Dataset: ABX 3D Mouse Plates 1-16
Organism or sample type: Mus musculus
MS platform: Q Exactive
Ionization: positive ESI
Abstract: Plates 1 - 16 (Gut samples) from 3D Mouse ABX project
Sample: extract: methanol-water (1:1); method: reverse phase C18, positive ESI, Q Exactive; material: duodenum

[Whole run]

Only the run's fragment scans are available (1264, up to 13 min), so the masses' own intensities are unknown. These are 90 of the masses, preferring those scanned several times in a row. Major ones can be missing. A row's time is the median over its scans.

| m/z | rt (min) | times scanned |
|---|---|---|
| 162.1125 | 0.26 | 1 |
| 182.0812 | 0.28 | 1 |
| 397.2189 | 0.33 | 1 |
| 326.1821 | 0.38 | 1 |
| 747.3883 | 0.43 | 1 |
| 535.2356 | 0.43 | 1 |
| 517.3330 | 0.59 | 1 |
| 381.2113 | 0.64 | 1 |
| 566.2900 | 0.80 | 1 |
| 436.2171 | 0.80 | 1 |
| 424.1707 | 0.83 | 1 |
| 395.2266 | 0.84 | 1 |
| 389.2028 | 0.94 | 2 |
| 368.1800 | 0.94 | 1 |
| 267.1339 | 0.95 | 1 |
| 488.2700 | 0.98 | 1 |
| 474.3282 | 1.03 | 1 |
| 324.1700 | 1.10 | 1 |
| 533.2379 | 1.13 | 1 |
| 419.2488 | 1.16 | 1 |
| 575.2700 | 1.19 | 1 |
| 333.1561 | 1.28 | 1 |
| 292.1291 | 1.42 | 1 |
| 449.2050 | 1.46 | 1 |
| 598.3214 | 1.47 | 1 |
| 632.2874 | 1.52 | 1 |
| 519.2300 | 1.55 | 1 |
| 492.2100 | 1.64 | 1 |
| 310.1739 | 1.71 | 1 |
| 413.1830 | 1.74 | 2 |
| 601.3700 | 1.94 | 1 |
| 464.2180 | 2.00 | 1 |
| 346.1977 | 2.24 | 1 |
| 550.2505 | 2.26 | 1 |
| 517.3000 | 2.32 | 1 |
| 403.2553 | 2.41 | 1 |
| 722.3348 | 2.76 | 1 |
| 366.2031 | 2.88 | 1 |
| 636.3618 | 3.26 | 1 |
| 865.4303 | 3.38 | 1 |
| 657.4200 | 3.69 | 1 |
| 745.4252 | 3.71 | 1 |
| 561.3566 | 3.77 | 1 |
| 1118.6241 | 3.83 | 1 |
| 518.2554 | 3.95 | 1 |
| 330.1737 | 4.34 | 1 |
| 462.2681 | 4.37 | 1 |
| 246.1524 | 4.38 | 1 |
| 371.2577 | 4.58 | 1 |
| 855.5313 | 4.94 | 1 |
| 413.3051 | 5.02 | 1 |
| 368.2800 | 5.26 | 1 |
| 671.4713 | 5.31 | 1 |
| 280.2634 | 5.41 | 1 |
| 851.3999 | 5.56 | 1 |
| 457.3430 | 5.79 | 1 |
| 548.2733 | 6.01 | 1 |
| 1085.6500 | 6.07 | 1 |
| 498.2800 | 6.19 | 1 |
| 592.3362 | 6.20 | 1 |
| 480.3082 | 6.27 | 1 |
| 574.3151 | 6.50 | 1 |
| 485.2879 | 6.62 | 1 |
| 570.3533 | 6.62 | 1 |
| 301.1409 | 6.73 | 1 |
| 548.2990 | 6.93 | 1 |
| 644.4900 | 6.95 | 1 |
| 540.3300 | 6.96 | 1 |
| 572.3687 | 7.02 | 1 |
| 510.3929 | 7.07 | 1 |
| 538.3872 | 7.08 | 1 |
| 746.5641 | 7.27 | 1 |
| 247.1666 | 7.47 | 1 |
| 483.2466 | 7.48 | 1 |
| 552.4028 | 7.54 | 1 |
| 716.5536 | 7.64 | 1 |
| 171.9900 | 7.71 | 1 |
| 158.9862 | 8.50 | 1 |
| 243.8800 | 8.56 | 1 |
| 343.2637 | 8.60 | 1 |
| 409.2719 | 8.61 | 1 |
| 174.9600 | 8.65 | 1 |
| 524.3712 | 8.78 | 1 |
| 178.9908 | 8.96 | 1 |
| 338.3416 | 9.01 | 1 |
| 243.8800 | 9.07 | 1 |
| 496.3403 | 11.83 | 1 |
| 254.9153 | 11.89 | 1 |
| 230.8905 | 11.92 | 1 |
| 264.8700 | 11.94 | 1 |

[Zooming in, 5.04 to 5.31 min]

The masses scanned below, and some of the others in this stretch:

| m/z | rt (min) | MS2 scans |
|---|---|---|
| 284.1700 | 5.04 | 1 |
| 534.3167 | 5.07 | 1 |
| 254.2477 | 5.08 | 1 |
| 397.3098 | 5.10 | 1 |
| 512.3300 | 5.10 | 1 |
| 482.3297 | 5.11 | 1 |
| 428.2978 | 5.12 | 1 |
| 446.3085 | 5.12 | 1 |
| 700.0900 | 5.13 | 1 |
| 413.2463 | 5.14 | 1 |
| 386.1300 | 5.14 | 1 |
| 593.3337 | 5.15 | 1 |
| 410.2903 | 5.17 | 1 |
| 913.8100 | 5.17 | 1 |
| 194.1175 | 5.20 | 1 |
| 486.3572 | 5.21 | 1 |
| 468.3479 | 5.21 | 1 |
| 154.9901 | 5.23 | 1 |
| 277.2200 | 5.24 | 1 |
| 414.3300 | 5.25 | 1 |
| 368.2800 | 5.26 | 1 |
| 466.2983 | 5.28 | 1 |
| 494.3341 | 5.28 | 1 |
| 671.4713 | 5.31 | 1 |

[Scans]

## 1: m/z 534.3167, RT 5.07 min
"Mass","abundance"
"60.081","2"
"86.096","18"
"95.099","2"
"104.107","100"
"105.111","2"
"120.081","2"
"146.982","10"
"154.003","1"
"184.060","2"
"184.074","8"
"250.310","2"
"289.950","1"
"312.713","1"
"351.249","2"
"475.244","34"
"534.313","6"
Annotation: A weak lead: LPC 16:0;O, C24H50NO8P, [M+Na]+. Estimated probability 0.97.
Annotated peaks:
m/z 534.313 C24H50NNaO8P+ (precursor)
m/z 475.244 C21H41NaO8P+ (loss of C3H9N)
m/z 146.982 C2H5NaO4P+
m/z 104.107 C5H14NO+
m/z 86.096 C5H12N+

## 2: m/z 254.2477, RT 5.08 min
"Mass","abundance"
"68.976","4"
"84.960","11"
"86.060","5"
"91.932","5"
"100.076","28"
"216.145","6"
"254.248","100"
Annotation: Ion formula probably C16H32NO+. This scan alone may not settle the call. Estimated probability 0.89.
Annotated peaks:
m/z 254.248 C16H32NO+ (precursor)
m/z 100.076 C5H10NO+ (loss of C11H22)
m/z 86.060 C4H8NO+ (loss of C12H24)

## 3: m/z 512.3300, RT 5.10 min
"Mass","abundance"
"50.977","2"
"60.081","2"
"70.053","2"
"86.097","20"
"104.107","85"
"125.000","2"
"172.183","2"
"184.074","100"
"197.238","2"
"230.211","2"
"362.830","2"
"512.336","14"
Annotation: Small ions: 104.107 C5H14NO+, 86.097 C5H12N+. Commonly read as 104.107 (choline), though other structures fit.

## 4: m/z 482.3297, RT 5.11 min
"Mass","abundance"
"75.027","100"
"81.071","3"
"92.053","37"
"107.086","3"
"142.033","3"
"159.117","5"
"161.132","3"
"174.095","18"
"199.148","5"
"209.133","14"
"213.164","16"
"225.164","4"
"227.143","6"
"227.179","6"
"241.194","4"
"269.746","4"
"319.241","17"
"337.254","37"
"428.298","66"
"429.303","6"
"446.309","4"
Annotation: [M+H]+ of C27H47NO4S; best candidate, uncertain: CSCCNC(=O)CCC(C)C1CCC2C3C(O)CC4CC(O)CCC4(C)C3CC(O)C12C. Estimated probability 0.53.
Annotated peaks:
m/z 446.309 C27H44NO2S+ (loss of 2 H2O)
m/z 428.298 C27H42NOS+ (loss of 3 H2O)
m/z 337.254 C24H33O+
m/z 227.179 C17H23+
m/z 227.143 C16H19O+
m/z 213.164 C16H21+
m/z 209.133 C16H17+
m/z 199.148 C15H19+
m/z 174.095 C8H16NOS+
m/z 159.117 C12H15+
m/z 92.053 C3H10NS+
m/z 75.027 C3H7S+
Chance of each structure for C27H47NO4S [M+H]+:
0.53 CSCCNC(=O)CCC(C)C1CCC2C3C(O)CC4CC(O)CCC4(C)C3CC(O)C12C
0.23 CSCCNC(=O)CCC(C)C1CCC2C3C(O)C(O)C4CC(O)CCC4(C)C3CCC12C
0.24 none of these

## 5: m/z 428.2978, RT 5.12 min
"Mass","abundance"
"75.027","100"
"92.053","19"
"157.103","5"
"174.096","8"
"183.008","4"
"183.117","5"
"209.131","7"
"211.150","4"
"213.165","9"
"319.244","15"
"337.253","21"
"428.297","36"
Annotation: Ion formula probably C27H42NOS+. Estimated probability 0.51.
Annotated peaks:
m/z 428.297 C27H42NOS+ (precursor)
m/z 337.253 C24H33O+ (loss of C3H9NS)
m/z 319.244 C24H31+
m/z 213.165 C16H21+
m/z 183.117 C14H15+
m/z 174.096 C8H16NOS+
m/z 92.053 C3H10NS+
m/z 75.027 C3H7S+
Chance of each structure for C27H45NO3S [M+H-2H2O]+:
0.19 CSCCNC(=O)CCC(C)C1CCC2C3C=CC4CC(O)CCC4(C)C3CC(O)C12C (in silico)
0.81 none of these

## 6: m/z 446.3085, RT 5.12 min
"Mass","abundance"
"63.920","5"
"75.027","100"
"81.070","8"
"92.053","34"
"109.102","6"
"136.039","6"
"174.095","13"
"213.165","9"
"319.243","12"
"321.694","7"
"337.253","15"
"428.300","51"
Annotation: Appears at about the same time as scan 4, and together they fit one molecule, C27H47NO4S, as [M+H]+ there and [M+H-2H2O]+ here. So this ion is probably C27H44NO2S+.
Annotated peaks:
m/z 428.300 C27H42NOS+ (loss of H2O)
m/z 337.253 C24H33O+
m/z 319.243 C24H31+
m/z 213.165 C16H21+
m/z 174.095 C8H16NOS+
m/z 136.039 C7H6NO2+
m/z 92.053 C3H10NS+
m/z 81.070 C6H9+
m/z 75.027 C3H7S+
Chance of each structure for C27H45NO3S [M+H-H2O]+:
0.14 CSCCNC(=O)CCC(C)C1CCC2C3C(=O)CC4CC(O)CCC4(C)C3CCC12C (in silico)
0.86 none of these

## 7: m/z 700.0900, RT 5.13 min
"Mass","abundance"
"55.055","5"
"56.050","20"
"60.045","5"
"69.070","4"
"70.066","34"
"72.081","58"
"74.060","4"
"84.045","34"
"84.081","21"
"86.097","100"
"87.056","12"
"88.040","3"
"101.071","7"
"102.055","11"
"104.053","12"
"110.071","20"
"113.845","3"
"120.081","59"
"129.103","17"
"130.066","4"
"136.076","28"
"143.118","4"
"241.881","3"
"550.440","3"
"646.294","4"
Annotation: Formula candidates: C29H22N3O18+, score 0.13. Small ions: 136.076 C8H10NO+, 120.081 C8H10N+, 110.071 C5H8N3+, 102.055 C4H8NO2+, 101.071 C4H9N2O+, 87.056 C3H7N2O+, 86.097 C5H12N+, 84.081 C5H10N+, 84.045 C4H6NO+, 72.081 C4H10N+, 70.066 C4H8N+, 56.050 C3H6N+, 55.055 C4H7+. Commonly read as 136.076 (tyrosine immonium), 120.081 (phenylalanine immonium), 110.071 (histidine immonium), though other structures fit.

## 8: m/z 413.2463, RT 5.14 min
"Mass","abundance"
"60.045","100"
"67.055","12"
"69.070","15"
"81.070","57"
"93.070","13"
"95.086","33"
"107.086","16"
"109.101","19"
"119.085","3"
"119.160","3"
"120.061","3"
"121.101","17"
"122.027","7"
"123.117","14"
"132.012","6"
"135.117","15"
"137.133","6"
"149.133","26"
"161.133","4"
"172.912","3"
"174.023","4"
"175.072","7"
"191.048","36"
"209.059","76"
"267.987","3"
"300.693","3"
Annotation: C21H37N2O4S+; most likely C21H36N2O4S as [M+H]+. No structure assigned. Estimated probability 0.93.
Annotated peaks:
m/z 191.048 C6H11N2O3S+
m/z 175.072 C6H11N2O4+
m/z 161.133 C12H17+
m/z 149.133 C11H17+
m/z 137.133 C10H17+
m/z 135.117 C10H15+
m/z 132.012 C4H6NO2S+
m/z 123.117 C9H15+
m/z 122.027 C3H8NO2S+
m/z 121.101 C9H13+
m/z 109.101 C8H13+
m/z 107.086 C8H11+
m/z 95.086 C7H11+
m/z 93.070 C7H9+
m/z 81.070 C6H9+
m/z 69.070 C5H9+
m/z 67.055 C5H7+
m/z 60.045 C2H6NO+
Chance of each structure for C21H36N2O4S [M+H]+:
0.21 CC(C)=CCCC(C)=CCCC(C)=CCSCC(NC(=O)C(N)CO)C(=O)O (in silico)
0.79 none of these

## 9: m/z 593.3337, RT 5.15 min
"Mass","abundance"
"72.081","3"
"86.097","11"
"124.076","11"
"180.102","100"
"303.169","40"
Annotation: Ion formula probably C33H45N4O6+. This scan alone may not settle the call. Estimated probability 0.83.
Annotated peaks:
m/z 303.169 C17H23N2O3+
m/z 180.102 C10H14NO2+
m/z 124.076 C7H10NO+
m/z 86.097 C5H12N+
Chance of each structure for C33H44N4O6 [M+H]+:
0.11 CCC1=C(C)C(Cc2[nH]c(C=C3N=C(CC4NC(=O)C(C)C4CC)C(C)=C3CCC(=O)O)c(CCC(=O)O)c2C)NC1=O (in silico)
0.89 none of these

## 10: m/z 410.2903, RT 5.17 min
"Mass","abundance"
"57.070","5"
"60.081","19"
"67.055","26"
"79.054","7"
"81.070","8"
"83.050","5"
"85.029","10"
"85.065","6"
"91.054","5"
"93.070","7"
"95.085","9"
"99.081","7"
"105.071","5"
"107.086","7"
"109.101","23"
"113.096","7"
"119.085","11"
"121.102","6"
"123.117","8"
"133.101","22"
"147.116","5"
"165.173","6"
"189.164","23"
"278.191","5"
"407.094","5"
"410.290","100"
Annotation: C23H40NO5+; most likely C23H39NO5 as [M+H]+. No structure assigned. Estimated probability 0.79.
Annotated peaks:
m/z 410.290 C23H40NO5+ (precursor)
m/z 278.191 C20H24N+
m/z 189.164 C14H21+
m/z 147.116 C11H15+
m/z 133.101 C10H13+
m/z 123.117 C9H15+
m/z 121.102 C9H13+
m/z 119.085 C9H11+
m/z 113.096 C7H13O+
m/z 109.101 C8H13+
m/z 107.086 C8H11+
m/z 105.071 C8H9+
m/z 99.081 C6H11O+
m/z 95.085 C7H11+
m/z 93.070 C7H9+
m/z 91.054 C7H7+
m/z 85.065 C5H9O+
m/z 85.029 C4H5O2+
m/z 83.050 C5H7O+
m/z 81.070 C6H9+
m/z 79.054 C6H7+
m/z 67.055 C5H7+
m/z 60.081 C3H10N+
m/z 57.070 C4H9+

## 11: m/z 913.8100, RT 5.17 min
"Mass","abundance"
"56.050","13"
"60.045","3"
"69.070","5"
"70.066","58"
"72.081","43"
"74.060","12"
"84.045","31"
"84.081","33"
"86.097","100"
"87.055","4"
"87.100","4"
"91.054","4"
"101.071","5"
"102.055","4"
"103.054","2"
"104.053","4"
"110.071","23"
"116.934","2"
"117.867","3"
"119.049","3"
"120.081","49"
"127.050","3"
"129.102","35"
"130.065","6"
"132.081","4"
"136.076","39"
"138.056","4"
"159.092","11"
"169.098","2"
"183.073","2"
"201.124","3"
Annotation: Small ions: 159.092 C10H11N2+, 136.076 C8H10NO+, 130.065 C9H8N+, 120.081 C8H10N+, 110.071 C5H8N3+, 86.097 C5H12N+, 84.081 C5H10N+, 84.045 C4H6NO+, 74.060 C3H8NO+, 72.081 C4H10N+, 70.066 C4H8N+, 56.050 C3H6N+. Commonly read as 136.076 (tyrosine immonium), 120.081 (phenylalanine immonium), 110.071 (histidine immonium), though other structures fit.

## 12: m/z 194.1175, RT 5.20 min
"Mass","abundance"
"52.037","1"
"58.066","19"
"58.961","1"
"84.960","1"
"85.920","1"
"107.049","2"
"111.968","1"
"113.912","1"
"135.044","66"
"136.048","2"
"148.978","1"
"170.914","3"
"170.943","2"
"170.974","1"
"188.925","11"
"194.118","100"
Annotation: [M]+ of C11H16NO2; best candidate, uncertain: (4-carboxyphenyl)methyl-trimethylazanium, C[N+](C)(C)Cc1ccc(C(=O)O)cc1. This scan alone may not settle the call. Estimated probability 0.62.
Annotated peaks:
m/z 194.118 C11H16NO2+ (precursor)
m/z 135.044 C8H7O2+ (loss of C3H9N)
m/z 58.066 C3H8N+ (loss of C8H8O2)
Chance of each structure for C11H16NO2 [M]+:
0.62 (4-carboxyphenyl)methyl-trimethylazanium, C[N+](C)(C)Cc1ccc(C(=O)O)cc1
0.03 (3-carboxyphenyl)methyl-trimethylazanium, C[N+](C)(C)Cc1cccc(C(=O)O)c1
0.35 none of these

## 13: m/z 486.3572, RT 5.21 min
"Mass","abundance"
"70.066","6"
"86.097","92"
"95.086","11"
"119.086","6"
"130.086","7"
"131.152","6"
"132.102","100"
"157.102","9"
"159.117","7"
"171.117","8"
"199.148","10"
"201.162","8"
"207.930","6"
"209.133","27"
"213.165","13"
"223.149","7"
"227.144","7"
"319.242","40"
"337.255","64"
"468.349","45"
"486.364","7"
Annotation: [M+H-2H2O]+ of C30H51NO6; probably Leucocholic acid, CC(C)CC(NC(=O)CCC(C)C1CCC2C3C(O)CC4CC(O)CCC4(C)C3CC(O)C12C)C(=O)O or a near isomer. Estimated probability 0.84.
Annotated peaks:
m/z 486.364 C30H48NO4+ (precursor)
m/z 468.349 C30H46NO3+ (loss of H2O)
m/z 227.144 C16H19O+
m/z 223.149 C17H19+
m/z 213.165 C16H21+
m/z 209.133 C16H17+
m/z 199.148 C15H19+
m/z 171.117 C13H15+
m/z 159.117 C12H15+
m/z 157.102 C12H13+
m/z 132.102 C6H14NO2+
m/z 130.086 C6H12NO2+
m/z 119.086 C9H11+
m/z 95.086 C7H11+
m/z 86.097 C5H12N+
m/z 70.066 C4H8N+
Chance of each structure for C30H51NO6 [M+H-2H2O]+:
0.46 Leucocholic acid, CC(C)CC(NC(=O)CCC(C)C1CCC2C3C(O)CC4CC(O)CCC4(C)C3CC(O)C12C)C(=O)O
0.21 Ile-CA, CCC(C)C(NC(=O)CCC(C)C1CCC2C3C(O)CC4CC(O)CCC4(C)C3CC(O)C12C)C(=O)O
0.33 none of these

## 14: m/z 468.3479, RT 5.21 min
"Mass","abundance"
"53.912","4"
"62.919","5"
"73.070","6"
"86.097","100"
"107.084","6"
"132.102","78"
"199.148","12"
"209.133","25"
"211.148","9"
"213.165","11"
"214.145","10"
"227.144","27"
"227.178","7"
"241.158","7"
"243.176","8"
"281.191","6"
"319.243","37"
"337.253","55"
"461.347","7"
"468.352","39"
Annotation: Ion formula C30H46NO3+; adduct and structure open. Estimated probability 0.99.
Annotated peaks:
m/z 468.352 C30H46NO3+ (precursor)
m/z 337.253 C24H33O+ (loss of C6H13NO2)
m/z 319.243 C24H31+ (loss of C6H15NO3)
m/z 281.191 C20H25O+ (loss of C10H21NO2)
m/z 243.176 C17H23O+
m/z 227.144 C16H19O+
m/z 214.145 C11H20NO3+
m/z 213.165 C16H21+
m/z 211.148 C16H19+
m/z 209.133 C16H17+
m/z 199.148 C15H19+
m/z 132.102 C6H14NO2+
m/z 86.097 C5H12N+

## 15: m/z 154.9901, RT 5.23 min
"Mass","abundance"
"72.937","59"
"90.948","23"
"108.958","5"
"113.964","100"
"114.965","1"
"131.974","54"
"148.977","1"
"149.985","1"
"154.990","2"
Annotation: Reads as inorganic or metal-containing ion. Estimated probability 0.80.

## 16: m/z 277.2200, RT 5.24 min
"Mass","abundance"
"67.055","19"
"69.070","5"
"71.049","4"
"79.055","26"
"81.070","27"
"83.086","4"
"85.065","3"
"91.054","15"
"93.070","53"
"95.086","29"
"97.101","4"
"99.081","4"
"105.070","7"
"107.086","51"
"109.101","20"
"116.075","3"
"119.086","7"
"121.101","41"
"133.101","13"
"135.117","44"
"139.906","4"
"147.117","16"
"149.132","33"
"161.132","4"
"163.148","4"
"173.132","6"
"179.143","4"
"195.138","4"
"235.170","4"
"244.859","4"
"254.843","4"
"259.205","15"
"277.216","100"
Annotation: Formula candidates: C15H33O2S+, score 0.17. Small ions: 71.049 C4H7O+, 69.070 C5H9+, 67.055 C5H7+.

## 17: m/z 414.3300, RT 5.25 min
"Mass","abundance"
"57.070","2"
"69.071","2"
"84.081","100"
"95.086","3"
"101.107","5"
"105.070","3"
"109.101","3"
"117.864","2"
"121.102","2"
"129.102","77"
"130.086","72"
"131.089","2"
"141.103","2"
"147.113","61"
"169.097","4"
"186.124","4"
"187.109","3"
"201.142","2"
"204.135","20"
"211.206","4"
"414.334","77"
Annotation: Small ions: 147.113 C6H15N2O2+, 130.086 C6H12NO2+, 84.081 C5H10N+. Commonly read as 84.081 (lysine or pipecolate immonium), though other structures fit.

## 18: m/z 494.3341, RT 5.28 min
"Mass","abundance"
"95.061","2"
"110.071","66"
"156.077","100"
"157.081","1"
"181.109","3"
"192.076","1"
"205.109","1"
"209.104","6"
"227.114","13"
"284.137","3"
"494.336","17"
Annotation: [M+H]+ of C25H43N5O5; a weak lead is CCCCCCCCCCCCCC(=O)NCC(=O)NC(C)C(=O)NC(Cc1cnc[nH]1)C(=O)O or something close to it. Estimated probability 0.66.
Annotated peaks:
m/z 494.336 C25H44N5O5+ (precursor)
m/z 227.114 C9H15N4O3+
m/z 209.104 C9H13N4O2+
m/z 156.077 C6H10N3O2+
m/z 110.071 C5H8N3+

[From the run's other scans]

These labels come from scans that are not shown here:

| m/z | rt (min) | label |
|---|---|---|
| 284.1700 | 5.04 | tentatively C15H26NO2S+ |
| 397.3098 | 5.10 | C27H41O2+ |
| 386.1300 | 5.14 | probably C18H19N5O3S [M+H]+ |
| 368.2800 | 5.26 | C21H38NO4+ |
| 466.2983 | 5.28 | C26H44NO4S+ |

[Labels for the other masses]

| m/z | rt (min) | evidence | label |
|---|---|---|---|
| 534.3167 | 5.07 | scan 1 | tentatively LPC 16:0;O, C24H50NO8P [M+Na]+ |
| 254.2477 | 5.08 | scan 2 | tentatively C16H32NO+ |
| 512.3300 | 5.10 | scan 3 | unknown |
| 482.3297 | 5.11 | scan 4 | tentatively CSCCNC(=O)CCC(C)C1CCC2C3C(O)CC4CC(O)CCC4(C)C3CC(O)C12C, C27H47NO4S [M+H]+ |
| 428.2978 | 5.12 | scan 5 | tentatively C27H42NOS+ |
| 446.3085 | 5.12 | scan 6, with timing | probably [M+H-2H2O]+ of the molecule that gives 482.3297 (C27H47NO4S) |
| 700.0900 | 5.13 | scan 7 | unknown |
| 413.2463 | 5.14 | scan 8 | probably C21H36N2O4S [M+H]+ |
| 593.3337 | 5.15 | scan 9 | tentatively C33H45N4O6+ |
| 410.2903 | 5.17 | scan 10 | probably C23H39NO5 [M+H]+ |
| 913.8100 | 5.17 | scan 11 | unknown |
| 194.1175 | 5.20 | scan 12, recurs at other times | tentatively (4-carboxyphenyl)methyl-trimethylazanium, C11H16NO2 [M]+, usually a lab contaminant (perhaps background, or a peak's tail) |
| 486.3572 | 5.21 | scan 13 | likely Leucocholic acid or an isomer, C30H51NO6 [M+H-2H2O]+ |
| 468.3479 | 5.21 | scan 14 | C30H46NO3+ |
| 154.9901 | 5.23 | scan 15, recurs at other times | probably an inorganic or metal-containing ion (perhaps background, or a peak's tail) |
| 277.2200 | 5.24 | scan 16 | unknown |
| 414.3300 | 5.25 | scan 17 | unknown |
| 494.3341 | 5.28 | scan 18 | tentatively CCCCCCCCCCCCCC(=O)NCC(=O)NC(C)C(=O)NC(Cc1cnc[nH]1)C(=O)O or an isomer, C25H43N5O5 [M+H]+ |
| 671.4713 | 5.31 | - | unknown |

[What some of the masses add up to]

- At 5.11 min, 2 masses probably come from one molecule, tentatively CSCCNC(=O)CCC(C)C1CCC2C3C(O)CC4CC(O)CCC4(C)C3CC(O)C12C (C27H47NO4S): 482.3297 [M+H]+ and 446.3085 [M+H-2H2O]+.